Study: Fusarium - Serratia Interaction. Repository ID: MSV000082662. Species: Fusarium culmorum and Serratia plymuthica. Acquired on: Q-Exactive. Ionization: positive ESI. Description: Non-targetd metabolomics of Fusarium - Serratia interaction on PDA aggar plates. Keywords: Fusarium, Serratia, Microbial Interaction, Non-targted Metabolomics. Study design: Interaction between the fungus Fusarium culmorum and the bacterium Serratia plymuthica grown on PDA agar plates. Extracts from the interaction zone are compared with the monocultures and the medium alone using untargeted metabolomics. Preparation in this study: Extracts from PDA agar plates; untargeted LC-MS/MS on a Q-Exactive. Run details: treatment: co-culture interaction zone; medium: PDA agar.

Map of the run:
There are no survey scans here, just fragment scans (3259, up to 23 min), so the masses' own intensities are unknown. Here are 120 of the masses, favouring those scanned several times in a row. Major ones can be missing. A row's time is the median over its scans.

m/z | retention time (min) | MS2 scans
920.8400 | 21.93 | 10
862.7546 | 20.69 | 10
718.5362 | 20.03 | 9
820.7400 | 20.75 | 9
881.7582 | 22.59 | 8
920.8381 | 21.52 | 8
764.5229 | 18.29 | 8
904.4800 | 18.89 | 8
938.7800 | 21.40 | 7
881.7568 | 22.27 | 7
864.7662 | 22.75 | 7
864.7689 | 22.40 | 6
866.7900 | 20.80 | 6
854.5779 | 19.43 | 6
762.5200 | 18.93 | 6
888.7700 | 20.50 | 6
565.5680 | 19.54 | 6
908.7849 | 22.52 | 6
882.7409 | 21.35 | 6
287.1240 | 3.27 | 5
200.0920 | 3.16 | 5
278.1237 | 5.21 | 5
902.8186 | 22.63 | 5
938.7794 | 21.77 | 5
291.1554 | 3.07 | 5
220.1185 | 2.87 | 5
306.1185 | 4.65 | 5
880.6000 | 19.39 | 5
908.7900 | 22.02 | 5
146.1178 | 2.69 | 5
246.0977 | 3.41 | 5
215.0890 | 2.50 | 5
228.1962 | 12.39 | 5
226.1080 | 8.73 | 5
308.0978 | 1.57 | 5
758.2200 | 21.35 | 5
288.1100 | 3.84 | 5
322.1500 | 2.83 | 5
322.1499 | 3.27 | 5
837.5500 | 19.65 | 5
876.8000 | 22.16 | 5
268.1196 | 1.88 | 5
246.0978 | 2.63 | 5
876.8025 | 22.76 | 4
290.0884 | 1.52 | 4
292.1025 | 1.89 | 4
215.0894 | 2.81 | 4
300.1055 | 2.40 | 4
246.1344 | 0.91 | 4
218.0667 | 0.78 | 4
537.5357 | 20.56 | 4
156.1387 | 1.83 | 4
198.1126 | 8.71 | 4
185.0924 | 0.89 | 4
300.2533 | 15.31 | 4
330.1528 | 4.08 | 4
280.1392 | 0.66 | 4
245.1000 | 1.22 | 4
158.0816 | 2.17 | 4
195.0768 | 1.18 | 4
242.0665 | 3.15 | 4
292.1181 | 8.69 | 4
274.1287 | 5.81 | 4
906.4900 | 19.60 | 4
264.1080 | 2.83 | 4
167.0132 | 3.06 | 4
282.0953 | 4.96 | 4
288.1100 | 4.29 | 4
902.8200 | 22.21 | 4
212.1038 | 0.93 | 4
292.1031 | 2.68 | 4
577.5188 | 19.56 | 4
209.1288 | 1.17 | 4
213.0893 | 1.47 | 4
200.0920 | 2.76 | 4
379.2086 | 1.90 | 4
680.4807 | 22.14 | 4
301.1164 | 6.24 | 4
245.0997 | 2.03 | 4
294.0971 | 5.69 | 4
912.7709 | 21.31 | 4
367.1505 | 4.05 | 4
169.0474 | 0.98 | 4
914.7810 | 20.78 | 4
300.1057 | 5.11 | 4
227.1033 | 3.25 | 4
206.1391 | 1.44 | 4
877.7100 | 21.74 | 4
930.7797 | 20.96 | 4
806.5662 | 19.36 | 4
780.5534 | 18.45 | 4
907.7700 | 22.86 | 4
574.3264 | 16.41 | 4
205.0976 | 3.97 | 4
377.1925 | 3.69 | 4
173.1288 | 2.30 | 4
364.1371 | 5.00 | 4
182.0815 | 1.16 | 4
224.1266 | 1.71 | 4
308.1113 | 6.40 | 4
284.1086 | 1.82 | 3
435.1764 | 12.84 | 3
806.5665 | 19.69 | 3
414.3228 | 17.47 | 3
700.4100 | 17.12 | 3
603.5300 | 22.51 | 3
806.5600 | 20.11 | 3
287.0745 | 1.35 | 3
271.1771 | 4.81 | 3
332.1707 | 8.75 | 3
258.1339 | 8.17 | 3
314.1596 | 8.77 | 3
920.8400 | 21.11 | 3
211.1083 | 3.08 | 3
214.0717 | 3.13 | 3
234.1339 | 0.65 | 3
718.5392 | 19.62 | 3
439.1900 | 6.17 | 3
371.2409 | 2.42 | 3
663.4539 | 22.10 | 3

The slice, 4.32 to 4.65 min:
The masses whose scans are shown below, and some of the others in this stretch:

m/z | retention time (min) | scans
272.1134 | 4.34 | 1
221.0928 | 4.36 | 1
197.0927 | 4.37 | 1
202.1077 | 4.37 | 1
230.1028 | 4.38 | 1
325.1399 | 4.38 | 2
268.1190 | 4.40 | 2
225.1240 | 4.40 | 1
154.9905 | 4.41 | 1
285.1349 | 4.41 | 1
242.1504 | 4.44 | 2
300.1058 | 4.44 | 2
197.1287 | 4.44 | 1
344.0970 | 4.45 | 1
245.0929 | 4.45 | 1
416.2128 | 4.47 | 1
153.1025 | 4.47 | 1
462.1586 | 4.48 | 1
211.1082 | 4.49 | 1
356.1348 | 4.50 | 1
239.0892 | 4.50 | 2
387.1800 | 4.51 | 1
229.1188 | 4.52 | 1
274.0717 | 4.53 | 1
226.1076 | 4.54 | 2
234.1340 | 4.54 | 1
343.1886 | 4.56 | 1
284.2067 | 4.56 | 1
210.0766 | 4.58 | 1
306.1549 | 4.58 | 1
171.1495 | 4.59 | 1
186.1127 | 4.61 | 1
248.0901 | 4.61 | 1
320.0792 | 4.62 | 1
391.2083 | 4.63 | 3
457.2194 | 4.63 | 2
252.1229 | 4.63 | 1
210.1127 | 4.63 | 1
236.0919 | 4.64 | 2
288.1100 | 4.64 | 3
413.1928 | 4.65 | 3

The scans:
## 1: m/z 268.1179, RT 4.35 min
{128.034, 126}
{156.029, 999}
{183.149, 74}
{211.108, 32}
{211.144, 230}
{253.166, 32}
Ion formula probably C13H18NO5+.
Assigned peaks: 128.034 C5H6NO3+ (C8H12O2 lost); 156.029 C6H6NO4+ (C7H12O lost)

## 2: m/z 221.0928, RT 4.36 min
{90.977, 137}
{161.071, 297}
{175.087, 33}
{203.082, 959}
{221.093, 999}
C11H13N2O3+; most likely C11H12N2O3 as [M+H]+. No structure assigned.
Ranked candidates for C11H12N2O3 [M+H]+: 3-(6-methoxy-1H-benzimidazol-2-yl)propanoic acid, COc1ccc2nc(CCC(=O)O)[nH]c2c1 0.10; none of these 0.90
Assigned peaks: 161.071 C9H9N2O+ (C2H4O2 lost); 203.082 C11H11N2O2+ (H2O lost); 221.093 precursor

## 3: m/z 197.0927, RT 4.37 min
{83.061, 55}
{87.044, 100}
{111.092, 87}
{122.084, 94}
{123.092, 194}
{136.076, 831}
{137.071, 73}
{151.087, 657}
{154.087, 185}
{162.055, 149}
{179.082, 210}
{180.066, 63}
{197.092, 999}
Ion formula C9H13N2O3+; adduct and structure open.
Assigned peaks: 83.061 C4H7N2+ (C5H6O3 lost); 87.044 C4H7O2+ (C5H6N2O lost); 111.092 C6H11N2+ (C3H2O3 lost); 122.084 C7H10N2+•; 123.092 C7H11N2+ (C2H2O3 lost); 136.076 C8H10NO+ (CH3NO2 lost); 137.071 C7H9N2O+ (C2H4O2 lost); 151.087 C8H11N2O+ (CH2O2 lost); 154.087 C8H12NO2+ (HNCO lost); 162.055 C9H8NO2+ (H2O + NH3 lost); 179.082 C9H11N2O2+ (H2O lost); 180.066 C9H10NO3+ (NH3 lost); 197.092 precursor

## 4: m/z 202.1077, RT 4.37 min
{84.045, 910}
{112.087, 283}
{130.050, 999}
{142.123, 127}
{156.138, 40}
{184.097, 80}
C9H16NO4+; most likely C9H15NO4 as [M+H]+. No structure assigned. Class: Carboxylic acids and derivatives.
Assigned peaks: 84.045 C4H6NO+ (C5H10O3 lost); 130.050 C5H8NO3+ (C4H8O lost); 184.097 C9H14NO3+ (H2O lost)

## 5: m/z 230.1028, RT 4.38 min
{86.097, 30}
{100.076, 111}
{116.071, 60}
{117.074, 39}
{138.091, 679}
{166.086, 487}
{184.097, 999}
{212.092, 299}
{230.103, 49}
C10H16NO5+; most likely C10H15NO5 as [M+H]+. No structure assigned. Class: Carboxylic acids and derivatives.
Ranked candidates for C10H15NO5 [M+H]+: 2-(2-oxopiperidin-1-yl)pentanedioic acid, O=C(O)CCC(C(=O)O)N1CCCCC1=O 0.44; CC(C)C(C(=O)O)N1C(=O)CCC1C(=O)O (in silico) 0.08; none of these 0.48
Assigned peaks: 100.076 C5H10NO+ (C5H6O4 lost); 116.071 C5H10NO2+ (C5H6O3 lost); 138.091 C8H12NO+ (C2H4O4 lost); 166.086 C9H12NO2+ (CH2O2 + H2O lost); 184.097 C9H14NO3+ (CH2O2 lost); 212.092 C10H14NO4+ (H2O lost); 230.103 precursor

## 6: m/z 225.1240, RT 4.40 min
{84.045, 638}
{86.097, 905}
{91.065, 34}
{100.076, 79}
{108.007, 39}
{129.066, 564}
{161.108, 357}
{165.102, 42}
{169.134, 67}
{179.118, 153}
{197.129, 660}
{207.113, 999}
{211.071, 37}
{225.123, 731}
Ion formula probably C11H17N2O3+.
Assigned peaks: 84.045 C4H6NO+ (C7H11NO2 lost); 86.097 C5H12N+ (C6H5NO3 lost); 100.076 C5H10NO+ (C6H7NO2 lost); 129.066 C5H9N2O2+ (C6H8O lost); 161.108 C10H13N2+ (CH2O2 + H2O lost); 165.102 C9H13N2O+ (C2H4O2 lost); 169.134 C9H17N2O+ (C2O2 lost); 179.118 C10H15N2O+ (CH2O2 lost); 197.129 C10H17N2O2+ (CO lost); 207.113 C11H15N2O2+ (H2O lost); 225.123 precursor

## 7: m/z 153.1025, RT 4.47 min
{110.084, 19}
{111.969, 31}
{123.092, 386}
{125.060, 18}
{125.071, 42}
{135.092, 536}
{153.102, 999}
C8H13N2O+; most likely C8H12N2O as [M+H]+. No structure assigned.
Assigned peaks: 123.092 C7H11N2+ (CH2O lost); 125.071 C6H9N2O+ (C2H4 lost); 135.092 C8H11N2+ (H2O lost); 153.102 precursor

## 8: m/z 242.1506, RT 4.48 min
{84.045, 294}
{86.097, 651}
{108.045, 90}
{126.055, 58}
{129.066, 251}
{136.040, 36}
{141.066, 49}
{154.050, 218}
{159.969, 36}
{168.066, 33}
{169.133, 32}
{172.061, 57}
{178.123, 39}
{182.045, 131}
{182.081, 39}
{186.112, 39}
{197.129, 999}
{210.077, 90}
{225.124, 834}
[M+H]+ of C11H19N3O3; a weak lead is CC(C)CC1NC(=O)C(CCC(N)=O)NC1=O or something close to it. Class: Carboxylic acids and derivatives.
Assigned peaks: 84.045 C4H6NO+ (C7H14N2O2 lost); 86.097 C5H12N+ (C6H8N2O3 lost); 108.045 C6H6NO+ (C5H14N2O2 lost); 126.055 C6H8NO2+ (C5H12N2O lost); 129.066 C5H9N2O2+ (C6H11NO lost); 141.066 C6H9N2O2+ (C5H11NO lost); 154.050 C7H8NO3+ (C4H12N2 lost); 197.129 C10H17N2O2+ (CH3NO lost); 225.124 C11H17N2O3+ (NH3 lost)

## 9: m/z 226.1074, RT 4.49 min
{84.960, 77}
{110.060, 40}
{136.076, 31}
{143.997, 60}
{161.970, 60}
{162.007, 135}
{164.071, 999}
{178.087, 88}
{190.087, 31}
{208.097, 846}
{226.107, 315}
C11H16NO4+; most likely C11H15NO4 as [M+H]+. No structure assigned.
Assigned peaks: 164.071 C9H10NO2+ (C2H6O2 lost); 178.087 C10H12NO2+ (CH4O2 lost); 208.097 C11H14NO3+ (H2O lost); 226.107 precursor

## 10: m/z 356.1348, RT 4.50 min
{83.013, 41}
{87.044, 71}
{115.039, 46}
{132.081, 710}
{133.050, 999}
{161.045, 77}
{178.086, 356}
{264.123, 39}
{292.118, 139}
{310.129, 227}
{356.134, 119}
C16H22NO8+; most likely C16H21NO8 as [M+H]+. No structure assigned.
Ranked candidates for C16H21NO8 [M+H]+: O=C(OCC(O)C(O)C(O)C(O)C(=O)O)C1Cc2ccccc2CN1 (in silico) 0.09; O=C(O)C1Cc2ccccc2CN1C(=O)C(O)C(O)C(O)C(O)CO (in silico) 0.09; none of these 0.82
Assigned peaks: 83.013 C4H3O2+; 87.044 C4H7O2+; 115.039 C5H7O3+; 132.081 C9H10N+; 133.050 C5H9O4+; 161.045 C6H9O5+ (C10H13NO3 lost); 178.086 C10H12NO2+ (C6H10O6 lost); 292.118 C15H18NO5+ (CH2O2 + H2O lost); 310.129 C15H20NO6+ (CH2O2 lost); 356.134 precursor

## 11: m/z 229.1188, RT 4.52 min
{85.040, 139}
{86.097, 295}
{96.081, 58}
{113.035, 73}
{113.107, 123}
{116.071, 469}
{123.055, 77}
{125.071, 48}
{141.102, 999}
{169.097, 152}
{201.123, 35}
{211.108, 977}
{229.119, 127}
C10H17N2O4+; most likely C10H16N2O4 as [M+H]+. No structure assigned. Class: Carboxylic acids and derivatives.
Ranked candidates for C10H16N2O4 [M+H]+: CC(C)CC1NC(=O)C(CC(=O)O)NC1=O 0.23; none of these 0.77
Assigned peaks: 85.040 C3H5N2O+ (C7H12O3 lost); 86.097 C5H12N+ (C5H5NO4 lost); 96.081 C6H10N+ (C4H7NO4 lost); 113.035 C4H5N2O2+ (C6H12O2 lost); 113.107 C6H13N2+ (C4H4O4 lost); 116.071 C5H10NO2+ (C5H7NO2 lost); 123.055 C6H7N2O+ (C4H10O3 lost); 125.071 C6H9N2O+ (C4H8O3 lost); 141.102 C7H13N2O+ (C3H4O3 lost); 169.097 C8H13N2O2+ (C2H4O2 lost); 211.108 C10H15N2O3+ (H2O lost); 229.119 precursor

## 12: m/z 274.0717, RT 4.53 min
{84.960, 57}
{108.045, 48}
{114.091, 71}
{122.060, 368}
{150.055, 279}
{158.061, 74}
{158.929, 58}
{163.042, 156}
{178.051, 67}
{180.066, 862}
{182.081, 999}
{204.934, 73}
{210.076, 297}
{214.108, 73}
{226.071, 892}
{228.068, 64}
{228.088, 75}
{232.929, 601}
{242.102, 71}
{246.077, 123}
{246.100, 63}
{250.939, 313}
Ion formula probably C14H12NO5+.

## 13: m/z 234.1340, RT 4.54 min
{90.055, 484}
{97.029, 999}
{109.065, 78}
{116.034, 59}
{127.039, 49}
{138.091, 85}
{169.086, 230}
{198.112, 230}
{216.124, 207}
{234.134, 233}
C10H20NO5+; most likely C10H19NO5 as [M+H]+. No structure assigned.
Assigned peaks: 90.055 C3H8NO2+ (C7H12O3 lost); 97.029 C5H5O2+; 109.065 C7H9O+; 116.034 C4H6NO3+ (C6H14O2 lost); 127.039 C6H7O3+; 138.091 C8H12NO+; 169.086 C9H13O3+; 198.112 C10H16NO3+ (2 H2O lost); 216.124 C10H18NO4+ (H2O lost); 234.134 precursor

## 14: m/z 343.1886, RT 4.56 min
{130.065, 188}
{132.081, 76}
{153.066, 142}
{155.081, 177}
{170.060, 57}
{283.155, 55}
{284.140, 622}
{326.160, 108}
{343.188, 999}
[M+H]+ of C17H22N6O2; a weak lead is NC(N)=NCCCC1NC(=O)C(Cc2c[nH]c3ccccc23)NC1=O or something close to it. Class: Indoles and derivatives.
Assigned peaks: 130.065 C9H8N+; 132.081 C9H10N+; 153.066 C7H9N2O2+ (C10H14N4 lost); 155.081 C7H11N2O2+ (C10H12N4 lost); 170.060 C11H8NO+ (C6H15N5O lost); 283.155 C16H19N4O+ (CH4N2O lost); 284.140 C16H18N3O2+ (CH5N3 lost); 326.160 C17H20N5O2+ (NH3 lost); 343.188 precursor

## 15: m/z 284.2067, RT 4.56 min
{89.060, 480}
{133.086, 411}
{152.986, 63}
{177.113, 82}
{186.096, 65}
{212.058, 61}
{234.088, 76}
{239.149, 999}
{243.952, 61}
[M+NH4]+ of C12H26O6; best candidate, uncertain: 3,6,9,12,15-Pentaoxaheptadecan-1-ol, CCOCCOCCOCCOCCOCCO. Class: Organooxygen compounds.
Ranked candidates for C12H26O6 [M+NH4]+: 3,6,9,12,15-Pentaoxaheptadecan-1-ol, CCOCCOCCOCCOCCOCCO 0.53; none of these 0.47
Assigned peaks: 89.060 C4H9O2+; 133.086 C6H13O3+; 239.149 C10H23O6+ (C2H7N lost)

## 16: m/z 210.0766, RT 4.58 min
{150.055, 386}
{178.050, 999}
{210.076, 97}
Ion formula C10H12NO4+; adduct and structure open.
Assigned peaks: 150.055 C8H8NO2+ (C2H4O2 lost); 178.050 C9H8NO3+ (CH4O lost); 210.076 precursor

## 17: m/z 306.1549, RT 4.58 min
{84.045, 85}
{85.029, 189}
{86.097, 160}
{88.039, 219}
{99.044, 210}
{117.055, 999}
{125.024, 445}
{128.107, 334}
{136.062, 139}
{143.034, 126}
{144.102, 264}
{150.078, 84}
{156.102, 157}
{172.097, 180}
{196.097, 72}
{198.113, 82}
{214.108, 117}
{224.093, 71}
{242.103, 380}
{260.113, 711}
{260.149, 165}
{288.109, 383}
Ion formula probably C13H24NO7+.
Assigned peaks: 84.045 C4H6NO+; 85.029 C4H5O2+; 86.097 C5H12N+; 88.039 C3H6NO2+; 99.044 C5H7O2+; 117.055 C5H9O3+ (C8H15NO4 lost); 125.024 C6H5O3+; 128.107 C7H14NO+ (C6H10O6 lost); 143.034 C6H7O4+ (C7H17NO3 lost); 144.102 C7H14NO2+ (C6H10O5 lost); 156.102 C8H14NO2+ (C5H10O5 lost); 172.097 C8H14NO3+ (C5H10O4 lost); 196.097 C10H14NO3+; 198.113 C10H16NO3+ (C3H8O4 lost); 214.108 C10H16NO4+ (C3H8O3 lost); 224.093 C11H14NO4+; 242.103 C11H16NO5+; 260.113 C11H18NO6+ (C2H6O lost); 260.149 C12H22NO5+ (CH2O2 lost)

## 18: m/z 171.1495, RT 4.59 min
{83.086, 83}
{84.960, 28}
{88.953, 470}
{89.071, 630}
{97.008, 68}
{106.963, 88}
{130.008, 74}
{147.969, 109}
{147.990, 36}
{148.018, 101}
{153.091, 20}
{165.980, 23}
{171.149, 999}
C9H19N2O+; most likely C9H18N2O as [M+H]+. No structure assigned.

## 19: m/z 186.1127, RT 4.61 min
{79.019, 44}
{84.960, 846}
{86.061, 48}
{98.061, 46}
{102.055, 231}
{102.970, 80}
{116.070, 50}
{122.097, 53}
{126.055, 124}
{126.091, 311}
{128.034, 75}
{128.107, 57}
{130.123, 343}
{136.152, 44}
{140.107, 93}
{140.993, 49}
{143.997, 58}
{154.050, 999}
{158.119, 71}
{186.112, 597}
Ion formula C9H16NO3+; adduct and structure open.

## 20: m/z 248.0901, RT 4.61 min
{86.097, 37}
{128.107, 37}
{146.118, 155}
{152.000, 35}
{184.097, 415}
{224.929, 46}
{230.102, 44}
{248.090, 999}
Comes out with scan 9, and together they fit one molecule, C11H15NO4, as [M+H]+ there and [M+Na]+ here. That would make the ion C11H15NNaO4+.
Assigned peaks: 86.097 C5H12N+ (C6H3NaO4 lost); 128.107 C7H14NO+ (C4HNaO3 lost); 184.097 C9H14NO3+ (C2HNaO lost); 248.090 precursor

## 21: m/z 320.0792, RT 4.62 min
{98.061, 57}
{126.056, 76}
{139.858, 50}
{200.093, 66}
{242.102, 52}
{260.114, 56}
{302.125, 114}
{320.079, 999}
Ion formula probably C11H15N5NaO3S+. Another ion of the same compound would help confirm this.
Assigned peaks: 98.061 C5H8NO+; 126.056 C6H8NO2+ (C5H7N4NaOS lost); 242.102 C10H13N5NaO+ (CH2O2S lost); 260.114 C10H15N5NaO2+ (COS lost); 320.079 precursor

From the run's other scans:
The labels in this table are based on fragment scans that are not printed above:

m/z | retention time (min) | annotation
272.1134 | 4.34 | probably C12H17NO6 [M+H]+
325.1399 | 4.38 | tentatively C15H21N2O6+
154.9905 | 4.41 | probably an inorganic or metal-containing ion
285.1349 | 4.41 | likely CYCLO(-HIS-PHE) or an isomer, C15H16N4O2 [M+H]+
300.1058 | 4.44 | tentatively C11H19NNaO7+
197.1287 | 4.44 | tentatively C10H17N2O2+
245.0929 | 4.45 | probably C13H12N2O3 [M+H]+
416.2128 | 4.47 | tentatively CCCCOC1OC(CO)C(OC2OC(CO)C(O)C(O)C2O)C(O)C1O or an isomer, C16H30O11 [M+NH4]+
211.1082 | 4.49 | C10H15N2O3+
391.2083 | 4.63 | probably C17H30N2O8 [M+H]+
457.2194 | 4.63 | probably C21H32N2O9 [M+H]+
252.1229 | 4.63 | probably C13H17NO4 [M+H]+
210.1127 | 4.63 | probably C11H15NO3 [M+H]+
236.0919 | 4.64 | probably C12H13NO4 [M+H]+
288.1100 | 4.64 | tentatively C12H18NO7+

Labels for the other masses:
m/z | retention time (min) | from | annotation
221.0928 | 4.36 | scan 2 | probably C11H12N2O3 [M+H]+
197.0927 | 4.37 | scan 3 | C9H13N2O3+
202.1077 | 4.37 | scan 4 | probably C9H15NO4 [M+H]+
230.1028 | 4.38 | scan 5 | probably C10H15NO5 [M+H]+
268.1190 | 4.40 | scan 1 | tentatively C13H18NO5+
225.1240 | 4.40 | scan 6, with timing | probably [M+H-NH3]+ of the molecule that gives 242.1504 (tentatively CC(C)CC1NC(=O)C(CCC(N)=O)NC1=O or an isomer)
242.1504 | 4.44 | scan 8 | tentatively CC(C)CC1NC(=O)C(CCC(N)=O)NC1=O or an isomer, C11H19N3O3 [M+H]+
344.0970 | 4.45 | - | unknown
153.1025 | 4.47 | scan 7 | probably C8H12N2O [M+H]+
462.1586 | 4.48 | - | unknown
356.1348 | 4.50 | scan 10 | probably C16H21NO8 [M+H]+
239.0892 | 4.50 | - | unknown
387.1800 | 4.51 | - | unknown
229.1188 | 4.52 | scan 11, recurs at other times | probably C10H16N2O4 [M+H]+ (perhaps background, or a peak's tail)
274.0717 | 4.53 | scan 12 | tentatively C14H12NO5+
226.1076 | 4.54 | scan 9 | probably C11H15NO4 [M+H]+
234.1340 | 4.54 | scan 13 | probably C10H19NO5 [M+H]+
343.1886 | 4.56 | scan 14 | tentatively NC(N)=NCCCC1NC(=O)C(Cc2c[nH]c3ccccc23)NC1=O or an isomer, C17H22N6O2 [M+H]+
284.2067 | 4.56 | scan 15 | tentatively 3,6,9,12,15-Pentaoxaheptadecan-1-ol, C12H26O6 [M+NH4]+, usually a lab contaminant
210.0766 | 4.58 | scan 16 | C10H12NO4+
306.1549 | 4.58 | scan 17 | tentatively C13H24NO7+
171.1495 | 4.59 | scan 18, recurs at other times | probably C9H18N2O [M+H]+ (perhaps background, or a peak's tail)
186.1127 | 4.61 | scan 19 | probably C9H16NO3+
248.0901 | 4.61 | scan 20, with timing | probably [M+Na]+ of the molecule that gives 226.1076 (C11H15NO4)
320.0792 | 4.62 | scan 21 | tentatively C11H15N5NaO3S+
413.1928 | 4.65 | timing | probably [M+Na]+ of the molecule that gives 391.2083 (C17H30N2O8)

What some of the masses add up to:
- At 4.44 min, 2 masses probably come from one molecule, tentatively CC(C)CC1NC(=O)C(CCC(N)=O)NC1=O or an isomer (C11H19N3O3): 242.1504 [M+H]+ and 225.1240 [M+H-NH3]+.
- At 4.54 min, 2 masses probably come from one molecule, C11H15NO4: 226.1076 [M+H]+ and 248.0901 [M+Na]+.
- At 4.63 min, 2 masses probably come from one molecule, C17H30N2O8: 391.2083 [M+H]+ and 413.1928 [M+Na]+.